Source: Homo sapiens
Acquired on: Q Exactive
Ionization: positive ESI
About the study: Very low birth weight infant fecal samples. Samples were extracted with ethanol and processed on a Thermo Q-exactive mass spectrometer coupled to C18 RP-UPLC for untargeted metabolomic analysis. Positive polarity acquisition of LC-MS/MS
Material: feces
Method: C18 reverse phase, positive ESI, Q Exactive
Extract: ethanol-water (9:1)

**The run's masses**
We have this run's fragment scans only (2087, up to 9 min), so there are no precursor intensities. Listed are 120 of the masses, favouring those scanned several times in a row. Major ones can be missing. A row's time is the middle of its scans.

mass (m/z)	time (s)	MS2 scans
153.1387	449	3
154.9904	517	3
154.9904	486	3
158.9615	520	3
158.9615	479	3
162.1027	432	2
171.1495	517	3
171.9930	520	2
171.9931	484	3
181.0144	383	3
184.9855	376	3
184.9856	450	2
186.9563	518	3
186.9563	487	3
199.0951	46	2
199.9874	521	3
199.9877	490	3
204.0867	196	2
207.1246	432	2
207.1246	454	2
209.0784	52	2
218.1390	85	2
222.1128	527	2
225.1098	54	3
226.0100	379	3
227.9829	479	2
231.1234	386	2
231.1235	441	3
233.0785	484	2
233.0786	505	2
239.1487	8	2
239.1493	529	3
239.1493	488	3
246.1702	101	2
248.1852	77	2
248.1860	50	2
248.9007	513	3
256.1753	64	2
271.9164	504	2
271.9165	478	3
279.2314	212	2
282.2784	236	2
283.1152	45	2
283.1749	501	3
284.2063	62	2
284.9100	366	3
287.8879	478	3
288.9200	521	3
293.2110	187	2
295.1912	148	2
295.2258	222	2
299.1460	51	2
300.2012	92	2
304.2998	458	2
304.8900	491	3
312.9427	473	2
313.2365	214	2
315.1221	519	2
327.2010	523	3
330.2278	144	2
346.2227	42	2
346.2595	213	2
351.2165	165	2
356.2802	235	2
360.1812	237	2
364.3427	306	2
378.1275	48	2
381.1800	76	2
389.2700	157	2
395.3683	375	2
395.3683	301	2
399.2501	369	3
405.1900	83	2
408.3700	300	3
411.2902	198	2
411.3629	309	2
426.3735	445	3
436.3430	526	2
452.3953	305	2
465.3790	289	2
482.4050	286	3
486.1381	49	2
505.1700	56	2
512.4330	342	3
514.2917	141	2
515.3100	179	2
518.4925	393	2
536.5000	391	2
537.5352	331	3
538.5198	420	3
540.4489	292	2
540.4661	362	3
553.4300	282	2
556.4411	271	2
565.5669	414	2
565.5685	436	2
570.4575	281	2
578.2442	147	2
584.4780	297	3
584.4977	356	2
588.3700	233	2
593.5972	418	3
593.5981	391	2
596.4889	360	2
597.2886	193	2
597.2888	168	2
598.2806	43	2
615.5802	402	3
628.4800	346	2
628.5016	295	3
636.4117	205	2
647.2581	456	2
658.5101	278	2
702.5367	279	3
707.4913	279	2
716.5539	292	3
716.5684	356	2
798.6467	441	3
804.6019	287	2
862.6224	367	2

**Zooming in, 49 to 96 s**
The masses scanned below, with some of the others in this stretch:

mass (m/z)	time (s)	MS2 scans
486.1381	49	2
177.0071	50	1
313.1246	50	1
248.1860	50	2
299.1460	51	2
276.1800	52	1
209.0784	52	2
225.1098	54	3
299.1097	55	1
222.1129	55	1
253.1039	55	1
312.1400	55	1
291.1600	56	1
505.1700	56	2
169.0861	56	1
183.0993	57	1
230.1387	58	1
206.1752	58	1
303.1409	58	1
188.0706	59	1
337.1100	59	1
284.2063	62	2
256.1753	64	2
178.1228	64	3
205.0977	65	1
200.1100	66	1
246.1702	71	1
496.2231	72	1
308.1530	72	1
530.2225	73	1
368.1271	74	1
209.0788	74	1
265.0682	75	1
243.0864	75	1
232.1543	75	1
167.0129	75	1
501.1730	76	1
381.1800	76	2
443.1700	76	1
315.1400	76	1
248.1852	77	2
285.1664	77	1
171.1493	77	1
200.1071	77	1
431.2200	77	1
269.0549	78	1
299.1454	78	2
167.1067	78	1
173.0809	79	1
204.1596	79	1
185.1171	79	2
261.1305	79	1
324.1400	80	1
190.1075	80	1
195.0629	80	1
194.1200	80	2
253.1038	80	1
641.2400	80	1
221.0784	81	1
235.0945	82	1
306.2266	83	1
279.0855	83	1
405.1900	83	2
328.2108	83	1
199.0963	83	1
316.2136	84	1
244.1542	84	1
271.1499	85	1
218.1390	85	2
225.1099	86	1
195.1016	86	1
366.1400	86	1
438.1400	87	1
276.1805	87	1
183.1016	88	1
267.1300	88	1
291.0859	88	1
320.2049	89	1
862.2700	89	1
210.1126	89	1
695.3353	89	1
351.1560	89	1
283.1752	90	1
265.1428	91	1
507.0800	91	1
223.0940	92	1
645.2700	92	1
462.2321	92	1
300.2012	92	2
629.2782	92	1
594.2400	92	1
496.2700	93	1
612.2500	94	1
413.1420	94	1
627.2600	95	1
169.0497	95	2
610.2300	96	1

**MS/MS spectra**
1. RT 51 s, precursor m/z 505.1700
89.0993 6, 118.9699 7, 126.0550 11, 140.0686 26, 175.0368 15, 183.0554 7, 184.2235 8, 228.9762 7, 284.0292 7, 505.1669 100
Tentative composition C23H30NaO11+. A better scan would help confirm this.

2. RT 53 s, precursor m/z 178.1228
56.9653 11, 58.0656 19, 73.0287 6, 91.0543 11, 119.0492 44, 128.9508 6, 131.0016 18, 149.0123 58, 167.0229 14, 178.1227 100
Ion formula C11H16NO+; adduct and structure open. A better scan would help confirm this.

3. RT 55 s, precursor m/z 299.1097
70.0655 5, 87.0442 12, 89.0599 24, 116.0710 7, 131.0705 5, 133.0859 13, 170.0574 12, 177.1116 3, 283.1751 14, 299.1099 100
Low-mass fragments fit 131.0705 C6H11O3+, 89.0599 C4H9O2+, 87.0442 C4H7O2+, 70.0655 C4H8N+. Often a marker: 89.0599 (polyethylene glycol unit), 70.0655 (proline immonium); isomers are possible. No confident formula. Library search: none.

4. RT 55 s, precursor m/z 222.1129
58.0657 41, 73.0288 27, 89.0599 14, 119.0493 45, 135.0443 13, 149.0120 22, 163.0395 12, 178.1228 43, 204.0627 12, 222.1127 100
Tentative composition C12H16NO3+.
Peak assignments:
  222.1127 = C12H16NO3+ (precursor)
  178.1228 = C11H16NO+
  163.0395 = C9H7O3+
  135.0443 = C8H7O2+
  119.0493 = C8H7O+
  73.0288 = C3H5O2+
  58.0657 = C3H8N+

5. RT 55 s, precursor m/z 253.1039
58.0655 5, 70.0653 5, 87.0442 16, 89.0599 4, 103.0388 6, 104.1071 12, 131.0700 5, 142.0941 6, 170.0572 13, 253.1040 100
Low-mass fragments fit 103.0388 C4H7O3+, 89.0599 C4H9O2+, 87.0442 C4H7O2+, 58.0655 C3H8N+. Often a marker: 89.0599 (polyethylene glycol unit); isomers are possible. No confident formula. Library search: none.

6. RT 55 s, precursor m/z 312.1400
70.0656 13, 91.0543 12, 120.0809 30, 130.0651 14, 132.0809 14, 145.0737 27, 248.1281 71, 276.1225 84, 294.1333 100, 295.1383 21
Low-mass fragments fit 132.0809 C9H10N+, 130.0651 C9H8N+, 120.0809 C8H10N+, 91.0543 C7H7+, 70.0656 C4H8N+. Often a marker: 120.0809 (phenylalanine immonium); isomers are possible. No confident formula. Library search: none.

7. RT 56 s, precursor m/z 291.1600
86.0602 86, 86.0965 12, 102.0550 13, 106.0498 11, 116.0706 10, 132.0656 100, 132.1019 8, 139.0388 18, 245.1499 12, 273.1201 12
Low-mass fragments fit 116.0706 C5H10NO2+, 102.0550 C4H8NO2+, 86.0965 C5H12N+, 86.0602 C4H8NO+. No confident formula. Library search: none.

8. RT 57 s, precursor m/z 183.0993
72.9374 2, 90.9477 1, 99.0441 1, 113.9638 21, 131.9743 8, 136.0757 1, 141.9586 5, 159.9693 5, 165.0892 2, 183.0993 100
Tentative composition C6H11N6O+. A better scan would help confirm this.

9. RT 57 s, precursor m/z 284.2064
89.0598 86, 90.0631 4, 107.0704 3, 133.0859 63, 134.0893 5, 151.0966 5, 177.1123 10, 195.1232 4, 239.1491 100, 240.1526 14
[M+NH4]+ of C12H26O6; best candidate, uncertain: 3,6,9,12,15-Pentaoxaheptadecan-1-ol, CCOCCOCCOCCOCCOCCO. Likely class: Organooxygen compounds.
Possible structures for C12H26O6 [M+NH4]+ (probability):
  3,6,9,12,15-Pentaoxaheptadecan-1-ol, CCOCCOCCOCCOCCOCCO (0.55)
  not listed (0.45)
Peak assignments:
  239.1491 = C10H23O6+
  151.0966 = C6H15O4+
  133.0859 = C6H13O3+
  89.0598 = C4H9O2+

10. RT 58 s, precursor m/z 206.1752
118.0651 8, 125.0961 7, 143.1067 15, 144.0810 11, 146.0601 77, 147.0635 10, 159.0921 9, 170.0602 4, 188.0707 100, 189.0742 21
Tentative composition C10H24NO3+. A better scan would help confirm this. Some main peaks are unassigned, so the spectrum may be mixed.

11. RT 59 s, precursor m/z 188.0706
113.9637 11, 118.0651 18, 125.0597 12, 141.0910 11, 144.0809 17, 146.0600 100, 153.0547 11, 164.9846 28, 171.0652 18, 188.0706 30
Ion formula C11H10NO2+; adduct and structure open.
Peak assignments:
  188.0706 = C11H10NO2+ (precursor)
  146.0600 = C9H8NO+
  144.0809 = C10H10N+
  118.0651 = C8H8N+

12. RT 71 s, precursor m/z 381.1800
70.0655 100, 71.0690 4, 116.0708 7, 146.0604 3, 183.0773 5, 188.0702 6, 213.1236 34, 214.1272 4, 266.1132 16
C17H25N4O6+; most likely C17H24N4O6 as [M+H]+. No structure assigned. Likely class: Polypeptides.
Possible structures for C17H24N4O6 [M+H]+ (probability):
  O=C1CCC(C(=O)NCC(=O)N2CCCC2C(=O)N2CCCC2C(=O)O)N1 (in silico) (0.20)
  not listed (0.80)
Peak assignments:
  266.1132 = C12H16N3O4+
  213.1236 = C10H17N2O3+
  188.0702 = C11H10NO2+
  183.0773 = C8H11N2O3+
  116.0708 = C5H10NO2+
  70.0655 = C4H8N+

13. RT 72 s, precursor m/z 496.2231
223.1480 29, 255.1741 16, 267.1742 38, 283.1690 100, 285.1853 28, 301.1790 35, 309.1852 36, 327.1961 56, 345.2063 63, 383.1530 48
Candidate ion formulas, none certain: C30H30N3O4+, score 0.14. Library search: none.

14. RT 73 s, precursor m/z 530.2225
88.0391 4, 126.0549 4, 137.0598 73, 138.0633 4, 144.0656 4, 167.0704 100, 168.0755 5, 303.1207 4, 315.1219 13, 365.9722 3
C24H36NO12+; most likely C24H32O12 as [M+NH4]+. No structure assigned.
Peak assignments:
  167.0704 = C9H11O3+
  137.0598 = C8H9O2+

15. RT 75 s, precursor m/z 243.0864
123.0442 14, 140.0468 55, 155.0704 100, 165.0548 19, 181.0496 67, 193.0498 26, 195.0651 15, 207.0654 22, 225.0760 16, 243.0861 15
C11H15O6+; most likely C11H14O6 as [M+H]+. No structure assigned. Likely class: Organooxygen compounds.
Possible structures for C11H14O6 [M+H]+ (probability):
  2,3-dihydroxy-1-(4-hydroxy-3,5-dimethoxyphenyl)propan-1-one, COc1cc(C(=O)C(O)CO)cc(OC)c1O (0.48)
  methyl 2-hydroxy-2-(4-hydroxy-3,5-dimethoxyphenyl)acetate, COC(=O)C(O)c1cc(OC)c(O)c(OC)c1 (0.04)
  not listed (0.48)
Peak assignments:
  243.0861 = C11H15O6+ (precursor)
  225.0760 = C11H13O5+
  207.0654 = C11H11O4+
  195.0651 = C10H11O4+
  193.0498 = C10H9O4+
  181.0496 = C9H9O4+
  165.0548 = C9H9O3+
  155.0704 = C8H11O3+
  140.0468 = C7H8O3+•
  123.0442 = C7H7O2+

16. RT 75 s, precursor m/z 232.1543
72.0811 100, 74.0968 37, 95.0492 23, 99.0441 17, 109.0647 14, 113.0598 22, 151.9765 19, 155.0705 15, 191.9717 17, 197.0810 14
Ion formula C11H22NO4+; adduct and structure open.
Peak assignments:
  155.0705 = C8H11O3+
  113.0598 = C6H9O2+
  109.0647 = C7H9O+
  99.0441 = C5H7O2+
  95.0492 = C6H7O+

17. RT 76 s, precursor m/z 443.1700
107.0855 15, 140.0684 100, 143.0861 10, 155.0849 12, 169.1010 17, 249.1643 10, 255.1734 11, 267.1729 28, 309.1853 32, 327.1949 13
Tentative composition C22H28NaO8+. This ion alone may not settle the call.
Peak assignments:
  249.1643 = C19H21+
  169.1010 = C13H13+
  155.0849 = C12H11+
  143.0861 = C11H11+
  107.0855 = C8H11+

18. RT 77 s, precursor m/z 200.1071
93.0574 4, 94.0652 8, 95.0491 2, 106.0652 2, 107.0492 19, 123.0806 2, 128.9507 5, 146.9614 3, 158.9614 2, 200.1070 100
C13H14NO+; most likely C13H13NO as [M+H]+. No structure assigned.
Peak assignments:
  200.1070 = C13H14NO+ (precursor)
  123.0806 = C8H11O+
  107.0492 = C7H7O+
  106.0652 = C7H8N+
  95.0491 = C6H7O+
  94.0652 = C6H8N+
  93.0574 = C6H7N+•

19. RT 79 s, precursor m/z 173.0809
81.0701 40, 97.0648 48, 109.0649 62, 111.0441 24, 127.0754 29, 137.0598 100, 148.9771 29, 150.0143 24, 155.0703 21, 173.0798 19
Ion formula C8H13O4+; adduct and structure open.
Peak assignments:
  173.0798 = C8H13O4+ (precursor)
  155.0703 = C8H11O3+
  137.0598 = C8H9O2+
  127.0754 = C7H11O2+
  111.0441 = C6H7O2+
  109.0649 = C7H9O+
  97.0648 = C6H9O+
  81.0701 = C6H9+

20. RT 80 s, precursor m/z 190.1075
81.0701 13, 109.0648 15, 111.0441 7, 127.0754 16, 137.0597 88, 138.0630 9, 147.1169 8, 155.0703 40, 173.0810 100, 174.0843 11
C8H16NO4+; most likely C8H12O4 as [M+NH4]+. No structure assigned.
Peak assignments:
  173.0810 = C8H13O4+
  155.0703 = C8H11O3+
  137.0597 = C8H9O2+
  127.0754 = C7H11O2+
  111.0441 = C6H7O2+
  109.0648 = C7H9O+
  81.0701 = C6H9+

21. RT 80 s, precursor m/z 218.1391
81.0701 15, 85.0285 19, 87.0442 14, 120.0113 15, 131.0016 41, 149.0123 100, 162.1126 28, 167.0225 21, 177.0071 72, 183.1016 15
Tentative composition C10H20NO4+. Some main peaks are unassigned, so the spectrum may be mixed.

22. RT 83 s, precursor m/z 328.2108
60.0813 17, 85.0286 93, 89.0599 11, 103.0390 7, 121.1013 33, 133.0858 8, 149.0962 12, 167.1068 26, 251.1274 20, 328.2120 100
CAR 10:2;O, C17H29NO5, [M+H]+; acylcarnitine by its class-specific fragments. Only the carbons, unsaturation and extra oxygens of the chain are known.
Peak assignments:
  328.2120 = C17H30NO5+ (precursor)
  251.1274 = C14H19O4+
  167.1068 = C10H15O2+
  149.0962 = C10H13O+
  103.0390 = C4H7O3+
  85.0286 = C4H5O2+
  60.0813 = C3H10N+

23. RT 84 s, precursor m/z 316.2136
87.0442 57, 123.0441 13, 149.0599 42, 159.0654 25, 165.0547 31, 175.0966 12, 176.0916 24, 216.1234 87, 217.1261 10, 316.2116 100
C16H30NO5+; most likely C16H29NO5 as [M+H]+. No structure assigned. A better scan would help confirm this.
Possible structures for C16H29NO5 [M+H]+ (probability):
  COC(=O)CCC(=O)OCCN1C(C)(C)CC(O)CC1(C)C (0.40)
  C=C(CC(=O)OC)OOCCN1C(C)(C)CC(O)CC1(C)C (0.05)
  COC(=O)CCC(=O)OCCN1C(C)(C)CCC(O)C1(C)C (0.03)
  not listed (0.52)
Peak assignments:
  316.2116 = C16H30NO5+ (precursor)
  216.1234 = C10H18NO4+
  176.0916 = C7H14NO4+
  175.0966 = C8H15O4+
  165.0547 = C9H9O3+
  159.0654 = C7H11O4+
  149.0599 = C9H9O2+
  123.0441 = C7H7O2+
  87.0442 = C4H7O2+

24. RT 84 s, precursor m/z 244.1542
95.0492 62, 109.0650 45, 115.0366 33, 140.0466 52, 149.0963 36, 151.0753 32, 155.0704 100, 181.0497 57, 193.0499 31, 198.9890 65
C12H22NO4+; most likely C12H18O4 as [M+NH4]+. No structure assigned.
Peak assignments:
  155.0704 = C8H11O3+
  151.0753 = C9H11O2+
  149.0963 = C10H13O+
  140.0466 = C7H8O3+•
  109.0650 = C7H9O+
  95.0492 = C6H7O+

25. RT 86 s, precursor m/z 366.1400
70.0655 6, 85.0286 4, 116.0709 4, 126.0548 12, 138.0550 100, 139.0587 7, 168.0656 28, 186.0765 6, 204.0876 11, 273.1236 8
Ion formula C14H24NO10+; adduct and structure open. Likely class: Organooxygen compounds.
Peak assignments:
  204.0876 = C8H14NO5+
  186.0765 = C8H12NO4+
  168.0656 = C8H10NO3+
  138.0550 = C7H8NO2+
  126.0548 = C6H8NO2+
  70.0655 = C4H8N+

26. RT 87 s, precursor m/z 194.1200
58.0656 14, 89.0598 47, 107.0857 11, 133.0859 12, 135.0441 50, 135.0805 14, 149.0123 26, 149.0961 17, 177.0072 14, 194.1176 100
C11H16NO2+; most likely C11H15NO2 as [M+H]+. No structure assigned.
Peak assignments:
  194.1176 = C11H16NO2+ (precursor)
  149.0961 = C10H13O+
  135.0805 = C9H11O+
  135.0441 = C8H7O2+
  107.0857 = C8H11+
  58.0656 = C3H8N+

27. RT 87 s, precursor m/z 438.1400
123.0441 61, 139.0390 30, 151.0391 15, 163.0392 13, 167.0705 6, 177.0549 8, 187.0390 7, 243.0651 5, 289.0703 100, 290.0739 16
C20H24NO10+; most likely C20H20O10 as [M+NH4]+. No structure assigned. Likely class: Flavonoids.
Peak assignments:
  289.0703 = C15H13O6+
  243.0651 = C14H11O4+
  187.0390 = C11H7O3+
  177.0549 = C10H9O3+
  167.0705 = C9H11O3+
  163.0392 = C9H7O3+
  151.0391 = C8H7O3+
  139.0390 = C7H7O3+
  123.0441 = C7H7O2+

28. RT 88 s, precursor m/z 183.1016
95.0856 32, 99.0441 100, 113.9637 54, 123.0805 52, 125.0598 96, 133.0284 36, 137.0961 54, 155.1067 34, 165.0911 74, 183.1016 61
Ion formula C10H15O3+; adduct and structure open.
Peak assignments:
  183.1016 = C10H15O3+ (precursor)
  165.0911 = C10H13O2+
  155.1067 = C9H15O2+
  137.0961 = C9H13O+
  125.0598 = C7H9O2+
  123.0805 = C8H11O+
  99.0441 = C5H7O2+
  95.0856 = C7H11+

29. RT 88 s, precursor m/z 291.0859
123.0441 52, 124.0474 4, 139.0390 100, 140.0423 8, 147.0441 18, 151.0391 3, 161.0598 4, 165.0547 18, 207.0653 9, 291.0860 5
C15H14O6, seen as [M+H]+. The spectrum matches epicatechin, Oc1cc(O)c2c(c1)OC(c1ccc(O)c(O)c1)C(O)C2 (MSI level 2). Alternative with the same formula: 3`,4,4`,5,7-Pentahydroxyflavan (Oc1cc(O)c2c(c1)OC(c1ccc(O)c(O)c1)CC2O). (Phenylpropanoids and polyketides > Flavonoids).
Peak assignments:
  291.0860 = C15H15O6+ (precursor)
  207.0653 = C11H11O4+
  165.0547 = C9H9O3+
  161.0598 = C10H9O2+
  151.0391 = C8H7O3+
  147.0441 = C9H7O2+
  139.0390 = C7H7O3+
  123.0441 = C7H7O2+

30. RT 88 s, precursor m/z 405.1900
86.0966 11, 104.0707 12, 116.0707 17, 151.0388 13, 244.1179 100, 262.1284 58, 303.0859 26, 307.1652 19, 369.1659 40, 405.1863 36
C17H29N2O9+; most likely C17H28N2O9 as [M+H]+. No structure assigned. Likely class: Carboxylic acids and derivatives.
Peak assignments:
  405.1863 = C17H29N2O9+ (precursor)
  369.1659 = C17H25N2O7+
  307.1652 = C16H23N2O4+
  262.1284 = C11H20NO6+
  244.1179 = C11H18NO5+
  151.0388 = C8H7O3+
  116.0707 = C5H10NO2+
  104.0707 = C4H10NO2+
  86.0966 = C5H12N+

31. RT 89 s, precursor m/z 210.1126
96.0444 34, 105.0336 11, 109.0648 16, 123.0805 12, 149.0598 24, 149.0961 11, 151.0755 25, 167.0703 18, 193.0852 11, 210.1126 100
Ion formula C11H16NO3+; adduct and structure open.
Peak assignments:
  210.1126 = C11H16NO3+ (precursor)
  193.0852 = C11H13O3+
  167.0703 = C9H11O3+
  151.0755 = C9H11O2+
  149.0961 = C10H13O+
  149.0598 = C9H9O2+
  123.0805 = C8H11O+
  109.0648 = C7H9O+
  105.0336 = C7H5O+
  96.0444 = C5H6NO+

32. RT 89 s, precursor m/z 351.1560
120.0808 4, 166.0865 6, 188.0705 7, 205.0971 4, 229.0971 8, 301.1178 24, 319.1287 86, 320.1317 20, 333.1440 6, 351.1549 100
Tentative composition C17H23N2O6+.
Peak assignments:
  351.1549 = C17H23N2O6+ (precursor)
  333.1440 = C17H21N2O5+
  319.1287 = C16H19N2O5+
  301.1178 = C16H17N2O4+
  229.0971 = C13H13N2O2+
  205.0971 = C11H13N2O2+
  188.0705 = C11H10NO2+
  166.0865 = C9H12NO2+
  120.0808 = C8H10N+

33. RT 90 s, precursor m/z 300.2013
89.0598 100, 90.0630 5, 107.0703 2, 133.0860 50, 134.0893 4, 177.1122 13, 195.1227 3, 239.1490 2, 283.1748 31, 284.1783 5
Best structure, with high confidence: Hexaethylene glycol, OCCOCCOCCOCCOCCOCCO (C12H26O7, [M+NH4]+). Likely class: Organooxygen compounds.
Possible structures for C12H26O7 [M+NH4]+ (probability):
  Hexaethylene glycol, OCCOCCOCCOCCOCCOCCO (0.94)
  not listed (0.06)
Peak assignments:
  283.1748 = C12H27O7+
  133.0860 = C6H13O3+ (*CCOCCOCCO)
  89.0598 = C4H9O2+ (*CCOCCO)

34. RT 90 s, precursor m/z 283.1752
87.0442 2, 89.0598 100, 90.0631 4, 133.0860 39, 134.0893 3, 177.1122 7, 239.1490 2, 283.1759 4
Appears at about the same time as scan 33, and together they fit one molecule, C12H26O7, as [M+NH4]+ there and [M+H]+ here. Putatively Hexaethylene glycol (C12H26O7, [M+H]+): OCCOCCOCCOCCOCCOCCO. Belongs to Organic oxygen compounds / Organooxygen compounds.
Peak assignments:
  283.1759 = C12H27O7+ (precursor)
  239.1490 = C10H23O6+
  177.1122 = C8H17O4+ (*CCOCCOCCOCCO)
  133.0860 = C6H13O3+ (*CCOCCOCCO)
  89.0598 = C4H9O2+ (*CCOCCO)
  87.0442 = C4H7O2+

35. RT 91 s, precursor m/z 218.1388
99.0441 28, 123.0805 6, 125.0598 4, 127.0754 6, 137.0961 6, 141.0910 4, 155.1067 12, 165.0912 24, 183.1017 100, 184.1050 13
C10H20NO4+; most likely C10H16O4 as [M+NH4]+. No structure assigned.
Possible structures for C10H16O4 [M+NH4]+ (probability):
  6,9-dioxo-decanoic acid, CC(=O)CCC(=O)CCCCC(=O)O (0.18)
  not listed (0.82)
Peak assignments:
  183.1017 = C10H15O3+
  165.0912 = C10H13O2+
  155.1067 = C9H15O2+
  141.0910 = C8H13O2+
  137.0961 = C9H13O+
  127.0754 = C7H11O2+
  123.0805 = C8H11O+
  99.0441 = C5H7O2+

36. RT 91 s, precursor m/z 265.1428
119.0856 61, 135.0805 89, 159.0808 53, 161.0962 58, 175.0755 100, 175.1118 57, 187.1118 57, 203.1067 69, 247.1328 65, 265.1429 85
Precursor ion composition C15H21O4+; no structure assigned.
Peak assignments:
  265.1429 = C15H21O4+ (precursor)
  247.1328 = C15H19O3+
  203.1067 = C13H15O2+
  187.1118 = C13H15O+
  175.1118 = C12H15O+
  175.0755 = C11H11O2+
  161.0962 = C11H13O+
  159.0808 = C11H11O+
  135.0805 = C9H11O+
  119.0856 = C9H11+

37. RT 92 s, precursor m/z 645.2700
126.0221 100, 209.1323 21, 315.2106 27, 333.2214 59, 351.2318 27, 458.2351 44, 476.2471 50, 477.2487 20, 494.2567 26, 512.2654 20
No confident formula. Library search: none.

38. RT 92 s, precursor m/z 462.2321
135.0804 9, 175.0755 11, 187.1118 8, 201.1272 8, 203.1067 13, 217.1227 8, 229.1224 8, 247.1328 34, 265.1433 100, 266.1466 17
C21H36NO10+; most likely C21H32O10 as [M+NH4]+. No structure assigned. Likely class: Prenol lipids.
Possible structures for C21H32O10 [M+NH4]+ (probability):
  dihydrophaseic acid 4-O-glucoside, CC(C=CC1(O)C2(C)COC1(C)CC(OC1OC(CO)C(O)C(O)C1O)C2)=CC(=O)O (0.28)
  CC1C2(OC3OC(CO)C(O)C(O)C3O)CC34CC(=O)OC3(CC(O)C4C)C1(C)CO2 (0.05)
  not listed (0.67)
Peak assignments:
  265.1433 = C15H21O4+
  247.1328 = C15H19O3+
  229.1224 = C15H17O2+
  217.1227 = C14H17O2+
  203.1067 = C13H15O2+
  201.1272 = C14H17O+
  187.1118 = C13H15O+
  175.0755 = C11H11O2+
  135.0804 = C9H11O+

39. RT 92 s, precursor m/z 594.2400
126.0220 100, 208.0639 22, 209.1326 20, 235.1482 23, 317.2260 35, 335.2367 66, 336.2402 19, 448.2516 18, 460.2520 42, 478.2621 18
Ion formula C26H44NO10S2+; adduct and structure open. Likely class: Steroids and steroid derivatives.
Possible structures (probability):
  CC(CCC(=O)NCCS(=O)(=O)O)C1CCC2C3C(O)C=C4CC(OS(=O)(=O)O)CCC4(C)C3CC(O)C12C as [M+H]+ (0.07)
  CC(CCC(=O)NCCS(=O)(=O)O)C1CCC2C3C(OS(=O)(=O)O)CC4CC(O)CCC4(CO)C3CC(O)C12C as [M+H-H2O]+ (in silico) (0.03)
  not listed (0.90)
Peak assignments:
  478.2621 = C22H40NO10+
  460.2520 = C22H38NO9+
  335.2367 = C24H31O+
  317.2260 = C24H29+
  235.1482 = C18H19+
  209.1326 = C16H17+
  208.0639 = C7H14NO4S+
  126.0220 = C2H8NO3S+

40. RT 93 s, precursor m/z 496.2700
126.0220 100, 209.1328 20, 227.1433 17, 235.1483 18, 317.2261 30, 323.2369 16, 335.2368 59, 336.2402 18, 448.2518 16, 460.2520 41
Ion formula C26H42NO6S+; adduct and structure open. Likely class: Steroids and steroid derivatives.
Peak assignments:
  460.2520 = C26H38NO4S+
  448.2518 = C25H38NO4S+
  335.2368 = C24H31O+
  323.2369 = C23H31O+
  317.2261 = C24H29+
  235.1483 = C18H19+
  227.1433 = C16H19O+
  209.1328 = C16H17+
  126.0220 = C2H8NO3S+

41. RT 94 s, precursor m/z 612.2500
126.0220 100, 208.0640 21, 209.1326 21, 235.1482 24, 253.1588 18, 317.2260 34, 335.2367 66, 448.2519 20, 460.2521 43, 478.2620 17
C26H46NO11S2+; most likely C26H45NO11S2 as [M+H]+. No structure assigned. Likely class: Steroids and steroid derivatives.
Peak assignments:
  478.2620 = C22H40NO10+
  460.2521 = C22H38NO9+
  335.2367 = C24H31O+
  317.2260 = C24H29+
  253.1588 = C18H21O+
  235.1482 = C18H19+
  209.1326 = C16H17+
  208.0640 = C7H14NO4S+
  126.0220 = C2H8NO3S+

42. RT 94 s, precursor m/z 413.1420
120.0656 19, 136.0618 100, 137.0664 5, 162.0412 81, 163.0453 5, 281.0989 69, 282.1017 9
Putatively N6-Threonylcarbamoyladenosine (C15H20N6O8, [M+H]+): CC(O)C(NC(=O)Nc1ncnc2c1ncn2C1OC(CO)C(O)C1O)C(=O)O. (Nucleosides, nucleotides, and analogues > Purine nucleosides).
Peak assignments:
  281.0989 = C10H13N6O4+ (*n1cnc2c(NC(=O)NC(C(=O)O)C(C)O)ncnc21)
  162.0412 = C6H4N5O+
  136.0618 = C5H6N5+ protonated adenine
  120.0656 = C4H10NO3+ (*NC(C(=O)O)C(C)O)

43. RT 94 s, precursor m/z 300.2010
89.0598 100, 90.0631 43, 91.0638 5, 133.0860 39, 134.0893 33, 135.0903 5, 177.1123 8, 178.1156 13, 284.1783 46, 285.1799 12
Likely Hexaethylene glycol, OCCOCCOCCOCCOCCOCCO (C12H26O7, [M+NH4]+).

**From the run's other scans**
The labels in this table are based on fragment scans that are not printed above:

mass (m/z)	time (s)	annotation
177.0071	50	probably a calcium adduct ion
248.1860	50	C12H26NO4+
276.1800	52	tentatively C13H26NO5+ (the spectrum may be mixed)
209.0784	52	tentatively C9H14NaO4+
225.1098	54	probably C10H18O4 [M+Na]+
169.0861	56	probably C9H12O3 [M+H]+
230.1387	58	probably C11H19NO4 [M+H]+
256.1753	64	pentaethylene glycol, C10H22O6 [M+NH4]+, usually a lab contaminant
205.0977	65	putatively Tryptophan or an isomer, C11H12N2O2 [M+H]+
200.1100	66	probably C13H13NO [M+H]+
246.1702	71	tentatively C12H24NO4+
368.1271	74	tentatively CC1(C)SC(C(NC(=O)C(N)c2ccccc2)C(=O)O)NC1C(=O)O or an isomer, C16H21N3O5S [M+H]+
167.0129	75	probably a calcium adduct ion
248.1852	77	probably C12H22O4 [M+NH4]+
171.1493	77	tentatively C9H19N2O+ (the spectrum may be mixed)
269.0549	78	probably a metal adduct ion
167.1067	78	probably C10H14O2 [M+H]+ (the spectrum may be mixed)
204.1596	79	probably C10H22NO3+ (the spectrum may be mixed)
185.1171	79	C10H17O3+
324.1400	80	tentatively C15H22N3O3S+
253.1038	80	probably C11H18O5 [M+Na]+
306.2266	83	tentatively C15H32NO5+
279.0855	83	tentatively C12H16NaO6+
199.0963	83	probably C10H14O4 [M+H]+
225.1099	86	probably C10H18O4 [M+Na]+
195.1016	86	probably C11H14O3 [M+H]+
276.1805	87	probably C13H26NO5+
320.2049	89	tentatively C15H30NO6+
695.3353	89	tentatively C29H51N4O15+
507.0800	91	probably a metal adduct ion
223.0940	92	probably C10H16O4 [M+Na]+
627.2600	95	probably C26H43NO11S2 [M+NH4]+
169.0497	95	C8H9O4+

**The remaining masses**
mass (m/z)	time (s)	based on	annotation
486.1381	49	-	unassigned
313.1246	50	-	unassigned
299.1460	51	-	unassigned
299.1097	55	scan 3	unassigned
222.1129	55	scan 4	tentatively C12H16NO3+
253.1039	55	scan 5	unassigned
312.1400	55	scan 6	unassigned
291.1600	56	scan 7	unassigned
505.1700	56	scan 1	tentatively C23H30NaO11+
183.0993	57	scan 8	tentatively C6H11N6O+
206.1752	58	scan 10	tentatively C10H24NO3+ (the spectrum may be mixed)
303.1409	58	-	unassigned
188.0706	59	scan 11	C11H10NO2+
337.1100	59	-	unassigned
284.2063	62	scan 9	tentatively 3,6,9,12,15-Pentaoxaheptadecan-1-ol, C12H26O6 [M+NH4]+, usually a lab contaminant
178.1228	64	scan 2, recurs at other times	probably C11H16NO+ (perhaps background, or a peak's tail)
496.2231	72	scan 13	unassigned
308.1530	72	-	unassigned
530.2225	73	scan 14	probably C24H32O12 [M+NH4]+
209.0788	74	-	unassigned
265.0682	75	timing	probably [M+Na]+ of the molecule that gives 243.0864 (C11H14O6)
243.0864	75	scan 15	probably C11H14O6 [M+H]+
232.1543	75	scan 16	C11H22NO4+
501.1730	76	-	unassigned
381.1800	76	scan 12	probably C17H24N4O6 [M+H]+
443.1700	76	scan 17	tentatively C22H28NaO8+
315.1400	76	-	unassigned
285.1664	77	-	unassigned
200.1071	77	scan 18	probably C13H13NO [M+H]+
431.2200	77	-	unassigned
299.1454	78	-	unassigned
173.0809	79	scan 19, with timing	probably [M+H]+ of the molecule that gives 190.1075 (C8H12O4)
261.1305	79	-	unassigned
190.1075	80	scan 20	probably C8H12O4 [M+NH4]+
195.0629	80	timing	probably [M+Na]+ of the molecule that gives 190.1075 (C8H12O4)
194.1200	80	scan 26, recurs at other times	probably C11H15NO2 [M+H]+ (perhaps background, or a peak's tail)
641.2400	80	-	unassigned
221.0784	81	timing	probably [M+Na]+ of the molecule that gives 199.0963 (C10H14O4)
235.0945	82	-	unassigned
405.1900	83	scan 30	probably C17H28N2O9 [M+H]+
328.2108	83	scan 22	CAR 10:2;O, C17H29NO5 [M+H]+
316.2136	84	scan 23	probably C16H29NO5 [M+H]+
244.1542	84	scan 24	probably C12H18O4 [M+NH4]+
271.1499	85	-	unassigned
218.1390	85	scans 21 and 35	probably C10H16O4 [M+NH4]+
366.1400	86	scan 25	C14H24NO10+
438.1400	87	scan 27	probably C20H20O10 [M+NH4]+
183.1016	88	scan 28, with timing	probably [M+H-H2O]+ of the molecule that gives 218.1390 (C10H16O4)
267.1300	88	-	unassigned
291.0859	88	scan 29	putatively epicatechin or an isomer, C15H14O6 [M+H]+
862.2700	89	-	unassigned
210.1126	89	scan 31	C11H16NO3+
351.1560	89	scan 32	tentatively C17H23N2O6+
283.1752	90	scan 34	putatively Hexaethylene glycol, C12H26O7 [M+H]+, usually a lab contaminant
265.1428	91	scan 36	C15H21O4+
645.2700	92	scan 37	unassigned
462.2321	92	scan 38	probably C21H32O10 [M+NH4]+
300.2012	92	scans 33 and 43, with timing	probably [M+NH4]+ of the molecule that gives 283.1752 (putatively Hexaethylene glycol), usually a lab contaminant
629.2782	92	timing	probably [M+NH4]+ of the molecule that gives 612.2500 (C26H45NO11S2)
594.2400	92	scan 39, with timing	probably [M+H-H2O]+ of the molecule that gives 612.2500 (C26H45NO11S2)
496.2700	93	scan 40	C26H42NO6S+
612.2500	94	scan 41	probably C26H45NO11S2 [M+H]+
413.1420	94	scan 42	putatively N6-Threonylcarbamoyladenosine, C15H20N6O8 [M+H]+
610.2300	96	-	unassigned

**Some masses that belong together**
- At 75 s, 2 masses probably come from one molecule, C11H14O6: 243.0864 [M+H]+ and 265.0682 [M+Na]+.
- At 80 s, 3 masses probably come from one molecule, C8H12O4: 190.1075 [M+NH4]+, 173.0809 [M+H]+ and 195.0629 [M+Na]+.
- At 83 s, 2 masses probably come from one molecule, C10H14O4: 199.0963 [M+H]+ and 221.0784 [M+Na]+.
- At 85 s, 2 masses probably come from one molecule, C10H16O4: 218.1390 [M+NH4]+ and 183.1016 [M+H-H2O]+.
- At 90 s, 2 masses probably come from one molecule, putatively Hexaethylene glycol (C12H26O7), usually a lab contaminant: 283.1752 [M+H]+ and 300.2012 [M+NH4]+.
- At 94 s, 3 masses probably come from one molecule, C26H45NO11S2: 612.2500 [M+H]+, 629.2782 [M+NH4]+ and 594.2400 [M+H-H2O]+.